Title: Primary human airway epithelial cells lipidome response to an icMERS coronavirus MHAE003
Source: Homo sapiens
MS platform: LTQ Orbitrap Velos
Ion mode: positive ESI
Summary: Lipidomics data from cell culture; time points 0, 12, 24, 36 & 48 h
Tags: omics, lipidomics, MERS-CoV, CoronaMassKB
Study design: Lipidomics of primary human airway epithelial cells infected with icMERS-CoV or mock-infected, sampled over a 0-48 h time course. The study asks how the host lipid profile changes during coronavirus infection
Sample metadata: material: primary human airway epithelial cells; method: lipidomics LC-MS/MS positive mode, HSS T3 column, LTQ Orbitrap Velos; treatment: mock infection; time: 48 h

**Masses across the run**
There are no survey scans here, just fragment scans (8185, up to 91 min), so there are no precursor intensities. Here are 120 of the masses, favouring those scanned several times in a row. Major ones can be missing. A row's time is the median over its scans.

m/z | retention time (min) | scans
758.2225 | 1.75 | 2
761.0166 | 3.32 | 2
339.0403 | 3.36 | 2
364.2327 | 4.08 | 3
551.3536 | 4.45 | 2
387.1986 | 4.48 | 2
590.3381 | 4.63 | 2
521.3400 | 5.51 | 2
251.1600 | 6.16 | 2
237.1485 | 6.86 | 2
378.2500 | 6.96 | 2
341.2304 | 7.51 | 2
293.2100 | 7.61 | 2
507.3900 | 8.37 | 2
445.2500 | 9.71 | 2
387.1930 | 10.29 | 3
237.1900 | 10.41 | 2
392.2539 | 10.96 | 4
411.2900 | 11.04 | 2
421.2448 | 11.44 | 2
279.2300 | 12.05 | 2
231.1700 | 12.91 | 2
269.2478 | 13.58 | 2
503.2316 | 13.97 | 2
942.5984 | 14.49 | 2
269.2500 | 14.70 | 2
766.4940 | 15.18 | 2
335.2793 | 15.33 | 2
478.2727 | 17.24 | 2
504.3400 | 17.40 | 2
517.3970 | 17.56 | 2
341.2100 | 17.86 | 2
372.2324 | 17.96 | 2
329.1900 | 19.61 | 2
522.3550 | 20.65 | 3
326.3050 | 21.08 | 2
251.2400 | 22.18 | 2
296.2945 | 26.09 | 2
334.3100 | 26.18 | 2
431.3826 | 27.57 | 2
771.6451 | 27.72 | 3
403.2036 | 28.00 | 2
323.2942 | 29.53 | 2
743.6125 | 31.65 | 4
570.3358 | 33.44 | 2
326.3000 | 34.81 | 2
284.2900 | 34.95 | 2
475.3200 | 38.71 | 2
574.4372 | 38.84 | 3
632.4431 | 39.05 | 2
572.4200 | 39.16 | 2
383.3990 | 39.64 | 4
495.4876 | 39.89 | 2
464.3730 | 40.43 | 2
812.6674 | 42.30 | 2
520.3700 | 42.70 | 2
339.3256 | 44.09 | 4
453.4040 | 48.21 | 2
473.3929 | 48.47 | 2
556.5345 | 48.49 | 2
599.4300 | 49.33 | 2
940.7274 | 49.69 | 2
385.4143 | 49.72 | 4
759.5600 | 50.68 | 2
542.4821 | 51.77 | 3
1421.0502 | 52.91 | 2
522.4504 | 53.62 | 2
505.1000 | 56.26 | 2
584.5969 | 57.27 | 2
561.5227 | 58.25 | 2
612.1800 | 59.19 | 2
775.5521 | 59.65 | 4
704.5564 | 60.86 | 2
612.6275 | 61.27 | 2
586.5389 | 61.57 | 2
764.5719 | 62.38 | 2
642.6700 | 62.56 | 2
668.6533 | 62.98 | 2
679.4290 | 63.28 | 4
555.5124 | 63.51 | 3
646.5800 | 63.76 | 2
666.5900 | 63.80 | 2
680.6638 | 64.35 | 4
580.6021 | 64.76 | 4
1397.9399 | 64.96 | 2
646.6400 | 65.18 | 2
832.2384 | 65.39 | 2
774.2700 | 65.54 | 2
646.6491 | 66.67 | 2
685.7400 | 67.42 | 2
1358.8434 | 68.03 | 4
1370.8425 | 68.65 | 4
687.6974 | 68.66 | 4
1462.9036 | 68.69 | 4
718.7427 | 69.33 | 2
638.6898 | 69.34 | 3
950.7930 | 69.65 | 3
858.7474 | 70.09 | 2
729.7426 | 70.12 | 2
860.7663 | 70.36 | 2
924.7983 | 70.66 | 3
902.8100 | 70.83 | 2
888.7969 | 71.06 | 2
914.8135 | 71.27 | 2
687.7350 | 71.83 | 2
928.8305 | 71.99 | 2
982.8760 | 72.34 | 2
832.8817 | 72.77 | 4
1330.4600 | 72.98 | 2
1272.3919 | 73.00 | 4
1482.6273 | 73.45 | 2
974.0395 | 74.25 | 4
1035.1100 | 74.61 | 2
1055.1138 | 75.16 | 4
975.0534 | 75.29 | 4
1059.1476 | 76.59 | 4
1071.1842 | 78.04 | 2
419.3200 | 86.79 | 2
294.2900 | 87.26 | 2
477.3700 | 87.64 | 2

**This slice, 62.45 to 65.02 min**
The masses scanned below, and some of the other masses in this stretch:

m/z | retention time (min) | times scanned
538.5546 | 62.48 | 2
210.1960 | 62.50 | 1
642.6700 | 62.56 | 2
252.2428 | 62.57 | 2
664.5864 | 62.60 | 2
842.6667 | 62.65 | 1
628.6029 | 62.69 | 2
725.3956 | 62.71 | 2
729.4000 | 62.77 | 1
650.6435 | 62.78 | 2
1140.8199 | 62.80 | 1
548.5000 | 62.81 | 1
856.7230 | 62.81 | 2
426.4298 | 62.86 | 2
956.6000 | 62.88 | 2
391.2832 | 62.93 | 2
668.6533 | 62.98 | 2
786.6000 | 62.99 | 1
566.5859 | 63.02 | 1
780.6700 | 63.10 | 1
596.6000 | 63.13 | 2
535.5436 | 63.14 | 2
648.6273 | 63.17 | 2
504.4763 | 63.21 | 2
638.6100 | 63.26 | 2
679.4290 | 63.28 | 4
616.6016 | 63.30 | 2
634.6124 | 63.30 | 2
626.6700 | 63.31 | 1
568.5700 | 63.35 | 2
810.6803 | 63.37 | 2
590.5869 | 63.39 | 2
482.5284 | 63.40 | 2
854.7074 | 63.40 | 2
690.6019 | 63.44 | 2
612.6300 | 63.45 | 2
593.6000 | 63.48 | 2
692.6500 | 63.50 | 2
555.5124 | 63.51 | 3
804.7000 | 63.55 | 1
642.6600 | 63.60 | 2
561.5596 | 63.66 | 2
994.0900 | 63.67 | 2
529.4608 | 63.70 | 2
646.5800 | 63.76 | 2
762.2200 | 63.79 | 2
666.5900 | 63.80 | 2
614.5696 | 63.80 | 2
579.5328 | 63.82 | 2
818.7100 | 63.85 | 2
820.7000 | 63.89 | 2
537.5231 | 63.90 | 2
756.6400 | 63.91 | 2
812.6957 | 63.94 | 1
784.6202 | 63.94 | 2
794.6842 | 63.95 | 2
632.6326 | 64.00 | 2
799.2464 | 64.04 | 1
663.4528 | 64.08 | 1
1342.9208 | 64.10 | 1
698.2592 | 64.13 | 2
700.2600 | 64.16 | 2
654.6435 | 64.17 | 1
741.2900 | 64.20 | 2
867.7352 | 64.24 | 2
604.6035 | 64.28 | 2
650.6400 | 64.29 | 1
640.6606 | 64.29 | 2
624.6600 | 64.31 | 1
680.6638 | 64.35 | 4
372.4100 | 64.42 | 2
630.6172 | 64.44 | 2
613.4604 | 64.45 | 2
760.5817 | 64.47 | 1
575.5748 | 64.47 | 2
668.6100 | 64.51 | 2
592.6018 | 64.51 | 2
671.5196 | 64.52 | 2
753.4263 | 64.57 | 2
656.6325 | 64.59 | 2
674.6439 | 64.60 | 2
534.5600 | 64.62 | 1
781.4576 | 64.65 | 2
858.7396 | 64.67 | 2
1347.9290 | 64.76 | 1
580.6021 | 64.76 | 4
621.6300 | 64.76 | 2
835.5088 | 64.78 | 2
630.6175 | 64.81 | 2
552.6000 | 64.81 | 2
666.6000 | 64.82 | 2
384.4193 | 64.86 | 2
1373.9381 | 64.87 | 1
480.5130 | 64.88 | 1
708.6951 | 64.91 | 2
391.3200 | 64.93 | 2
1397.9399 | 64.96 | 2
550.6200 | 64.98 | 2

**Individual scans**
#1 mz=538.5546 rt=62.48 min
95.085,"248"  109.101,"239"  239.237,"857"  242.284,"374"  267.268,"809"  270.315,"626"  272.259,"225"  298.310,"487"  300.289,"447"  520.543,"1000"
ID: C35H72NO2+; most likely C35H71NO2 as [M+H]+. No structure assigned.
Assigned peaks: m/z 95.085 C7H11+ | m/z 109.101 C8H13+ | m/z 239.237 C16H31O+ | m/z 242.284 C16H36N+ | m/z 267.268 C18H35O+ | m/z 270.315 C18H40N+ | m/z 272.259 C16H34NO2+ | m/z 298.310 C19H40NO+ | m/z 300.289 C18H38NO2+ | m/z 520.543 C35H70NO+
Candidates for C35H71NO2 [M+H]+, with the chance of each: 2-(heptadecylamino)octadec-4-ene-1,3-diol, CCCCCCCCCCCCCC=CC(O)C(CO)NCCCCCCCCCCCCCCCCC (0.10) | not listed (0.90)

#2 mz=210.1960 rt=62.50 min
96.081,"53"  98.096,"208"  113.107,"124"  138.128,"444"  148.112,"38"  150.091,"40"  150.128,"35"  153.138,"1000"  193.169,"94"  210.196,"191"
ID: C12H24N3+; most likely C12H23N3 as [M+H]+. No structure assigned.
Assigned peaks: m/z 96.081 C6H10N+ | m/z 98.096 C6H12N+ | m/z 113.107 C6H13N2+ | m/z 138.128 C9H16N+ | m/z 153.138 C9H17N2+ | m/z 193.169 C12H21N2+ | m/z 210.196 precursor

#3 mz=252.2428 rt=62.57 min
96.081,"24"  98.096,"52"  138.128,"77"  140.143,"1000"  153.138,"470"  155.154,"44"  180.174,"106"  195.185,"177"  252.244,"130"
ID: C15H30N3+; most likely C15H29N3 as [M+H]+. No structure assigned.
Assigned peaks: m/z 98.096 C6H12N+ | m/z 138.128 C9H16N+ | m/z 140.143 C9H18N+ | m/z 153.138 C9H17N2+ | m/z 155.154 C9H19N2+ | m/z 180.174 C12H22N+ | m/z 195.185 C12H23N2+ | m/z 252.244 precursor

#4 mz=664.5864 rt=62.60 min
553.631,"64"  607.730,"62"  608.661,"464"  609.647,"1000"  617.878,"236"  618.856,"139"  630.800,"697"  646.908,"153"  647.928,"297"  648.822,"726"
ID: Tentative composition C41H78NO5+. A better scan would help confirm this. Much of the strong signal is not assigned to this ion.

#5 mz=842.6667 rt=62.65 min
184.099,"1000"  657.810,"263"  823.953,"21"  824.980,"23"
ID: Tentative composition C48H93NO8P+. A better scan would help confirm this. Much of the strong signal is not assigned to this ion.

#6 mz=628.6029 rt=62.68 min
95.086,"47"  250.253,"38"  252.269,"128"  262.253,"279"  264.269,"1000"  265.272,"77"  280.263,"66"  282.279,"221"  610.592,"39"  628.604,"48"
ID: [M+H-H2O]+ of Cer 18:1;O2/24:2, C42H79NO3 (rule-based lipid annotation).
Assigned peaks: m/z 95.086 C7H11+ | m/z 252.269 C17H34N+ | m/z 262.253 C18H32N+ | m/z 264.269 C18H34N+ | m/z 280.263 C18H34NO+ | m/z 282.279 C18H36NO+ | m/z 628.604 precursor

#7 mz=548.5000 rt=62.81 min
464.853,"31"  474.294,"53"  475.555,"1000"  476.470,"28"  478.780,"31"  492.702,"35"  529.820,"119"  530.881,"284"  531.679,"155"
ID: Tentative composition C35H66NO3+. A better scan would help confirm this. Much of the strong signal is not assigned to this ion.

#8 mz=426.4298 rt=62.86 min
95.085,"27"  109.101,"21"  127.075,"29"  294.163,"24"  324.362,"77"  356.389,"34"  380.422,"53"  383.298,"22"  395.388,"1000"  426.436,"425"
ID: The ion is C27H56NO2+. Class: Fatty Acyls.
Assigned peaks: m/z 324.362 C22H46N+ | m/z 395.388 C26H51O2+

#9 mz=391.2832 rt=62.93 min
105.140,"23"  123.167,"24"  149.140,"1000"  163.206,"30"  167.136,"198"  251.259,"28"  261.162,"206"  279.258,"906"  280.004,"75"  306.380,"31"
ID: The ion is C24H39O4+. A better scan would help confirm this. Much of the strong signal is not assigned to this ion.

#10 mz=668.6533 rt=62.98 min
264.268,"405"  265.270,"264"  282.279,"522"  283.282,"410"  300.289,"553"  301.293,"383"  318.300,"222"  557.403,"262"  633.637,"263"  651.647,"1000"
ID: The ion is C42H86NO4+.

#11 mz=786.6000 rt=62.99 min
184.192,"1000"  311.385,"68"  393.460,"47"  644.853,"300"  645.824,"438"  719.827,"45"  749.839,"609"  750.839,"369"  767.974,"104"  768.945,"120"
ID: Tentative composition C44H85NO8P+. A better scan would help confirm this. Much of the strong signal is not assigned to this ion.

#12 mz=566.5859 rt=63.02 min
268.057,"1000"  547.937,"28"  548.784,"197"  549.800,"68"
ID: Tentative composition C37H76NO2+. Much of the strong signal is not assigned to this ion.

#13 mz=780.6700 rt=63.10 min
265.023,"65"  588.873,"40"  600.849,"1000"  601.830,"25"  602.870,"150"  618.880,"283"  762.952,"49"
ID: The ion is C47H90NO7+. A better scan would help confirm this. Much of the strong signal is not assigned to this ion.

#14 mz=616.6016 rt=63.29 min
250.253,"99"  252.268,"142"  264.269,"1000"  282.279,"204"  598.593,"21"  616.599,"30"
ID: Fragments are those of a ceramide. Mass fits Cer 18:1;O2/23:1, C41H79NO3, as [M+H-H2O]+.
Assigned peaks: m/z 250.253 C17H32N+ | m/z 252.268 C17H34N+ | m/z 264.269 C18H34N+ | m/z 282.279 C18H36NO+ | m/z 616.599 precursor

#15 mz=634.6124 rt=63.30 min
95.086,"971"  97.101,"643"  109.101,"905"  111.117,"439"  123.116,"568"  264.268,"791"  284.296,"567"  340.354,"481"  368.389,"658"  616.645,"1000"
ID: ceramide; Cer 18:1;O2/23:1; C41H79NO3; [M+H]+.
Assigned peaks: m/z 95.086 C7H11+ | m/z 97.101 C7H13+ | m/z 109.101 C8H13+ | m/z 111.117 C8H15+ | m/z 123.116 C9H15+ | m/z 264.268 C18H34N+ | m/z 284.296 C18H38NO+ | m/z 368.389 C24H50NO+

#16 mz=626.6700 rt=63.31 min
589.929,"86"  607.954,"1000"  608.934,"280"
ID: Tentative composition C41H86NO2+. What was isolated is the M+2 isotope of that ion.

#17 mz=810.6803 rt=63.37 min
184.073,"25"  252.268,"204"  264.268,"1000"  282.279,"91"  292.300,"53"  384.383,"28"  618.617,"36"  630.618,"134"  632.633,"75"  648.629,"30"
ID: HexCer 18:1;O2/24:1, C48H91NO8, [M+H]+; hexosylceramide by its class-specific fragments.
Assigned peaks: m/z 252.268 C17H34N+ | m/z 264.268 C18H34N+ | m/z 282.279 C18H36NO+ | m/z 292.300 C20H38N+ | m/z 630.618 C42H80NO2+ | m/z 632.633 C42H82NO2+

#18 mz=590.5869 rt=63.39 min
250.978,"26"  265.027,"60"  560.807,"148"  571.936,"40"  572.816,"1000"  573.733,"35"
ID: The ion is C39H76NO2+. A better scan would help confirm this. Much of the strong signal is not assigned to this ion.

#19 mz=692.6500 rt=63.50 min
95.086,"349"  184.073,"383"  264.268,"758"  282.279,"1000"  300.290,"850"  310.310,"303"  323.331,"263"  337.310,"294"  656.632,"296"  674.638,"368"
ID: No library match. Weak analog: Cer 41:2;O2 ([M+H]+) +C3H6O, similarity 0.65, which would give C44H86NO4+. Candidate ion formulas, none certain: C44H86NO4+, score 0.80. The first would be C44H85NO4 as [M+H]+. If C44H86NO4+: fragment formulas: 656.632 C44H82NO2+, 337.310 C22H41O2+, 323.331 C22H43O+, 310.310 C20H40NO+, 300.290 C18H38NO2+, 282.279 C18H36NO+, 264.268 C18H34N+, 95.086 C7H11+. Losses from the precursor: H2O to 674.638, 2 H2O to 656.632.

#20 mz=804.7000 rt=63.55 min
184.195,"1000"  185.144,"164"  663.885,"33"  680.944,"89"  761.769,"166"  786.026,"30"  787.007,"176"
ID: Tentative composition C46H96N2O6P+. What was isolated is the M+1 isotope of that ion.

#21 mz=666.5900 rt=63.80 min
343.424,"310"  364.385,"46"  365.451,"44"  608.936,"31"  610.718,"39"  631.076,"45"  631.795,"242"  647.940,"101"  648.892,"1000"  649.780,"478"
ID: Likely inorganic or metal-containing ion.

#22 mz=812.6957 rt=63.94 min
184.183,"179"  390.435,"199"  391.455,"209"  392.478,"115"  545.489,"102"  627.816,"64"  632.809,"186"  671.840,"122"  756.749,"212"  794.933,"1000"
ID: Tentative composition C48H94NO8+. This ion alone may not settle the call. Much of the strong signal is not assigned to this ion.

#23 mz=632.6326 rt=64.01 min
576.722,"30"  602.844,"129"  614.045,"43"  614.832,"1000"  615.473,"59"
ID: The ion is C42H82NO2+. A better scan would help confirm this. Much of the strong signal is not assigned to this ion.

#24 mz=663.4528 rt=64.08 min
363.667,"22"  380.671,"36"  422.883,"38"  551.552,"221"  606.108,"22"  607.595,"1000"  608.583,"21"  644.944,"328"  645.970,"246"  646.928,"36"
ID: Tentative composition C42H64O4P+. A better scan would help confirm this. Much of the strong signal is not assigned to this ion.

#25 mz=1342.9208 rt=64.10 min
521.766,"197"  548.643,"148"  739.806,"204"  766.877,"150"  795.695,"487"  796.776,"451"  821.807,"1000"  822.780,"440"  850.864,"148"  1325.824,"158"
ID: Tentative composition C84H130NO8P2+. This ion alone may not settle the call. Much of the strong signal is not assigned to this ion.

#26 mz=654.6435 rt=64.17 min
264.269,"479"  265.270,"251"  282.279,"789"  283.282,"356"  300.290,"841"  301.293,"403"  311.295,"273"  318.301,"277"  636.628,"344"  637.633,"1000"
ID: C41H84NO4+; most likely C41H83NO4 as [M+H]+. No structure assigned. Class: Sphingolipids.
Assigned peaks: m/z 264.269 C18H34N+ | m/z 282.279 C18H36NO+ | m/z 300.290 C18H38NO2+ | m/z 311.295 C20H39O2+ | m/z 318.301 C18H40NO3+ | m/z 636.628 C41H82NO3+

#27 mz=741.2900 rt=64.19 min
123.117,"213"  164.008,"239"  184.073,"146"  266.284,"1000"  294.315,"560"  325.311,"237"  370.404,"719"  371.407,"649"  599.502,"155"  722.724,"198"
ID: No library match. No formula scored well. Fragments with one fitting formula: 123.117 C9H15+.

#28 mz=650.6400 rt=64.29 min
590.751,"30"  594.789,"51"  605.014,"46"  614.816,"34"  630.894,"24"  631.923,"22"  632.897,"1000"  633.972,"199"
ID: Tentative composition C42H84NO3+. A better scan would help confirm this. Much of the strong signal is not assigned to this ion.

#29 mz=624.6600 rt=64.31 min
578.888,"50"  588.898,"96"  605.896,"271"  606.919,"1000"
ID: Tentative composition C41H86NO2+. A better scan would help confirm this.

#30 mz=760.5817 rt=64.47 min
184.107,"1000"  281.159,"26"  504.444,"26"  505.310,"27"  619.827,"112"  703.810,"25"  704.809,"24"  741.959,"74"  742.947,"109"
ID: Tentative composition C42H83NO8P+. A better scan would help confirm this. Much of the strong signal is not assigned to this ion.

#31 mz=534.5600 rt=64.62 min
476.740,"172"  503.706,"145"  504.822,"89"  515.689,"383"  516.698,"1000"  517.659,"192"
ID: Tentative composition C36H72NO+.

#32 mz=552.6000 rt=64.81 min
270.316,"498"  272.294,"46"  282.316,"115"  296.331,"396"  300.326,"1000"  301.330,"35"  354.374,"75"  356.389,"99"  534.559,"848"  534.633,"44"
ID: Likely inorganic or metal-containing ion. A better scan would help confirm this.

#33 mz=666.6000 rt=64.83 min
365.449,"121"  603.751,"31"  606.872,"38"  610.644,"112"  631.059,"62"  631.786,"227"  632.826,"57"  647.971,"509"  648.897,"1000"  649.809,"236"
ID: Tentative composition C41H80NO5+. A better scan would help confirm this.

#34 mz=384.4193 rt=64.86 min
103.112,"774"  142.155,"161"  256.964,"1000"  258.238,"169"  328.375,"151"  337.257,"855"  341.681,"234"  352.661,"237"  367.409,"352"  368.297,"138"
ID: The ion is C25H54NO+. A better scan would help confirm this. Much of the strong signal is not assigned to this ion.

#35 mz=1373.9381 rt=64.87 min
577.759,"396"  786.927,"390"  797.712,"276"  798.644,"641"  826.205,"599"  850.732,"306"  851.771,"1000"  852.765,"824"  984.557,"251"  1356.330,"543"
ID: Tentative composition C75H139O17P2+. This ion alone may not settle the call. Much of the strong signal is not assigned to this ion.

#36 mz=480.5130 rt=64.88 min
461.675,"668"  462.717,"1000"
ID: Tentative composition C32H66NO+. A better scan would help confirm this.

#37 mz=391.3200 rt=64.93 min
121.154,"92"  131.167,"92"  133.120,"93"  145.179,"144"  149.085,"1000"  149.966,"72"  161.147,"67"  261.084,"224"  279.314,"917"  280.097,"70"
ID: The ion is C25H43O3+. A better scan would help confirm this. Much of the strong signal is not assigned to this ion.

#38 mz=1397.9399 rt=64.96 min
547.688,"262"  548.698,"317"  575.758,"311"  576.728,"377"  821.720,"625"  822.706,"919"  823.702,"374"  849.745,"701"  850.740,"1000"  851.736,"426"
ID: Tentative composition C75H138NaO17P2+. What was isolated is the M+2 isotope of that ion.

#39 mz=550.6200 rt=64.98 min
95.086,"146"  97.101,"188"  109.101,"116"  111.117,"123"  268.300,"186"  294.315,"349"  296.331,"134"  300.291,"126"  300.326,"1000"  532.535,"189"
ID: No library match. No formula scored well. Fragments with one fitting formula: 111.117 C8H15+, 109.101 C8H13+, 97.101 C7H13+, 95.086 C7H11+.

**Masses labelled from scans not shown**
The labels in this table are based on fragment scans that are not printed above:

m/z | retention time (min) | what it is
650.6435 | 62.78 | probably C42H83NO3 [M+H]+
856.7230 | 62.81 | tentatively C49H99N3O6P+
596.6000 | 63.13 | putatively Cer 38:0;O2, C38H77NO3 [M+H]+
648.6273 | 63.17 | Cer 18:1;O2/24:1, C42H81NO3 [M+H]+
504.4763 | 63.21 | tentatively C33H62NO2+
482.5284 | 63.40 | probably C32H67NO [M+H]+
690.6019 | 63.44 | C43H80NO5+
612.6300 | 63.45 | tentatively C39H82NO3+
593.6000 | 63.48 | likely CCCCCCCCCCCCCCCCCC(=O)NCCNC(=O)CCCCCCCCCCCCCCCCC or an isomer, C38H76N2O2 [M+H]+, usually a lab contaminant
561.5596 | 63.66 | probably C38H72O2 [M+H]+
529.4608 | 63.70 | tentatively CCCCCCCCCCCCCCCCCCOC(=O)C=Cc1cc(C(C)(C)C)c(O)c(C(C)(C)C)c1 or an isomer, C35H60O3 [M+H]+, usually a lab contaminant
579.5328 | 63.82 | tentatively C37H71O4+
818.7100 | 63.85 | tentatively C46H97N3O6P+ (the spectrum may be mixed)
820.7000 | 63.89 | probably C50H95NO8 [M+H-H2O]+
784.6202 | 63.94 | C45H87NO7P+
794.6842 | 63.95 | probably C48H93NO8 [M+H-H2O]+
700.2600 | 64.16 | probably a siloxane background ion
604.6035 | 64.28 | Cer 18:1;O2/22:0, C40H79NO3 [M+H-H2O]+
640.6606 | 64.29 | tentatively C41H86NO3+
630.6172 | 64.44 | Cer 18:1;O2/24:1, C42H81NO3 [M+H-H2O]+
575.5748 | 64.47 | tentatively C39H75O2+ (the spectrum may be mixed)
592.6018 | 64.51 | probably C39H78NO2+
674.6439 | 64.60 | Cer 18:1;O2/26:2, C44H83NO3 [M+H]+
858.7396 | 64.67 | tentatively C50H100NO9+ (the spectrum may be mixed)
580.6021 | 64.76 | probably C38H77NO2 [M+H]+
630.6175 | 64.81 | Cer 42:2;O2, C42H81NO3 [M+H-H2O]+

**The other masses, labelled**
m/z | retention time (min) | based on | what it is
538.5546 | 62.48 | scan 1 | probably C35H71NO2 [M+H]+
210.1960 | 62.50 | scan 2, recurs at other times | probably C12H23N3 [M+H]+ (perhaps background, or a peak's tail)
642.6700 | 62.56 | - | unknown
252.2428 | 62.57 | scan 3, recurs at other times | probably C15H29N3 [M+H]+ (perhaps background, or a peak's tail)
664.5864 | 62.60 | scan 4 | tentatively C41H78NO5+ (the spectrum may be mixed)
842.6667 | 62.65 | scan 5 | tentatively C48H93NO8P+ (the spectrum may be mixed)
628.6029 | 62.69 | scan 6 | Cer 18:1;O2/24:2, C42H79NO3 [M+H-H2O]+
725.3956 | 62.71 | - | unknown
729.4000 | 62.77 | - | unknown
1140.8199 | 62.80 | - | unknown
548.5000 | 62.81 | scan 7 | tentatively C35H66NO3+ (the spectrum may be mixed)
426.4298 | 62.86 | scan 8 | C27H56NO2+
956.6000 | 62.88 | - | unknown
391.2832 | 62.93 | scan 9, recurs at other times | probably C24H39O4+ (the spectrum may be mixed) (perhaps background, or a peak's tail)
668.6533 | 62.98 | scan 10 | probably C42H86NO4+
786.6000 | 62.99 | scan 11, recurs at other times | tentatively C44H85NO8P+ (the spectrum may be mixed) (perhaps background, or a peak's tail)
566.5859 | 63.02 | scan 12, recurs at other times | tentatively C37H76NO2+ (the spectrum may be mixed) (perhaps background, or a peak's tail)
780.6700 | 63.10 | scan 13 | probably C47H90NO7+ (the spectrum may be mixed)
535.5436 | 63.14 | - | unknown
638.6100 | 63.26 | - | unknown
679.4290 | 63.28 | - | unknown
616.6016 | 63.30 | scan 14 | Cer 18:1;O2/23:1, C41H79NO3 [M+H-H2O]+
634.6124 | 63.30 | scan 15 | Cer 18:1;O2/23:1, C41H79NO3 [M+H]+
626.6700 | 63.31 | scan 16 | perhaps an isotope peak of C41H86NO2+
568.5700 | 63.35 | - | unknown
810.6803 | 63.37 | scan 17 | HexCer 18:1;O2/24:1, C48H91NO8 [M+H]+
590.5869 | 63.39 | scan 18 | probably C39H76NO2+ (the spectrum may be mixed)
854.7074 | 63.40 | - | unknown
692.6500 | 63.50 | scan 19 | unknown
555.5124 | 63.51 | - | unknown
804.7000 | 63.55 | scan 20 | perhaps an isotope peak of C46H96N2O6P+
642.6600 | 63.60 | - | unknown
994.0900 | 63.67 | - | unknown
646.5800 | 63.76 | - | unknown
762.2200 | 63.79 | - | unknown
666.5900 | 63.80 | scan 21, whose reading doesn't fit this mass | unknown
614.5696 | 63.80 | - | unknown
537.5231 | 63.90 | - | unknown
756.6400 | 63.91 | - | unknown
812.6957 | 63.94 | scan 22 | tentatively C48H94NO8+ (the spectrum may be mixed)
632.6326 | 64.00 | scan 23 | probably C42H82NO2+ (the spectrum may be mixed)
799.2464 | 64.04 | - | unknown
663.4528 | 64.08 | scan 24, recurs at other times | tentatively C42H64O4P+ (the spectrum may be mixed) (perhaps background, or a peak's tail)
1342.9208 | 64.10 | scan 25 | tentatively C84H130NO8P2+ (the spectrum may be mixed)
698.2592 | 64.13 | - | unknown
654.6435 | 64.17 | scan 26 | probably C41H83NO4 [M+H]+
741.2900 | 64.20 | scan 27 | unknown
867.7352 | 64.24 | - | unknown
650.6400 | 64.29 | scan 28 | tentatively C42H84NO3+ (the spectrum may be mixed)
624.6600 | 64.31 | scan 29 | tentatively C41H86NO2+
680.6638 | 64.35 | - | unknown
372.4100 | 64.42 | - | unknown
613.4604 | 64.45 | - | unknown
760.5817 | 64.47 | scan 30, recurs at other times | tentatively C42H83NO8P+ (the spectrum may be mixed) (perhaps background, or a peak's tail)
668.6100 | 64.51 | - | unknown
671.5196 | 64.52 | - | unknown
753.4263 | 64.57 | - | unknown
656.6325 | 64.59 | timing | probably [M+H-H2O]+ of the molecule that gives 674.6439 (Cer 18:1;O2/26:2)
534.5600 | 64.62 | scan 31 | tentatively C36H72NO+
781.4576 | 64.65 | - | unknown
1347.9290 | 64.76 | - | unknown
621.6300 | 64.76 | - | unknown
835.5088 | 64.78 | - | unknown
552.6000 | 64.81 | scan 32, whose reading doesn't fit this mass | unknown
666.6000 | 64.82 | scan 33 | tentatively C41H80NO5+
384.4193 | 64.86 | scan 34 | probably C25H54NO+ (the spectrum may be mixed)
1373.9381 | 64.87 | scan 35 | tentatively C75H139O17P2+ (the spectrum may be mixed)
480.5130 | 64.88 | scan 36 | tentatively C32H66NO+
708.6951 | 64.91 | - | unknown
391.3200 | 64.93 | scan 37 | probably C25H43O3+ (the spectrum may be mixed)
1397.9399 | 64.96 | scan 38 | perhaps an isotope peak of C75H138NaO17P2+
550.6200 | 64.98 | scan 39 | unknown

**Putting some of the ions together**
- At 64.60 min, 2 masses probably come from one molecule, Cer 18:1;O2/26:2 (C44H83NO3): 674.6439 [M+H]+ and 656.6325 [M+H-H2O]+.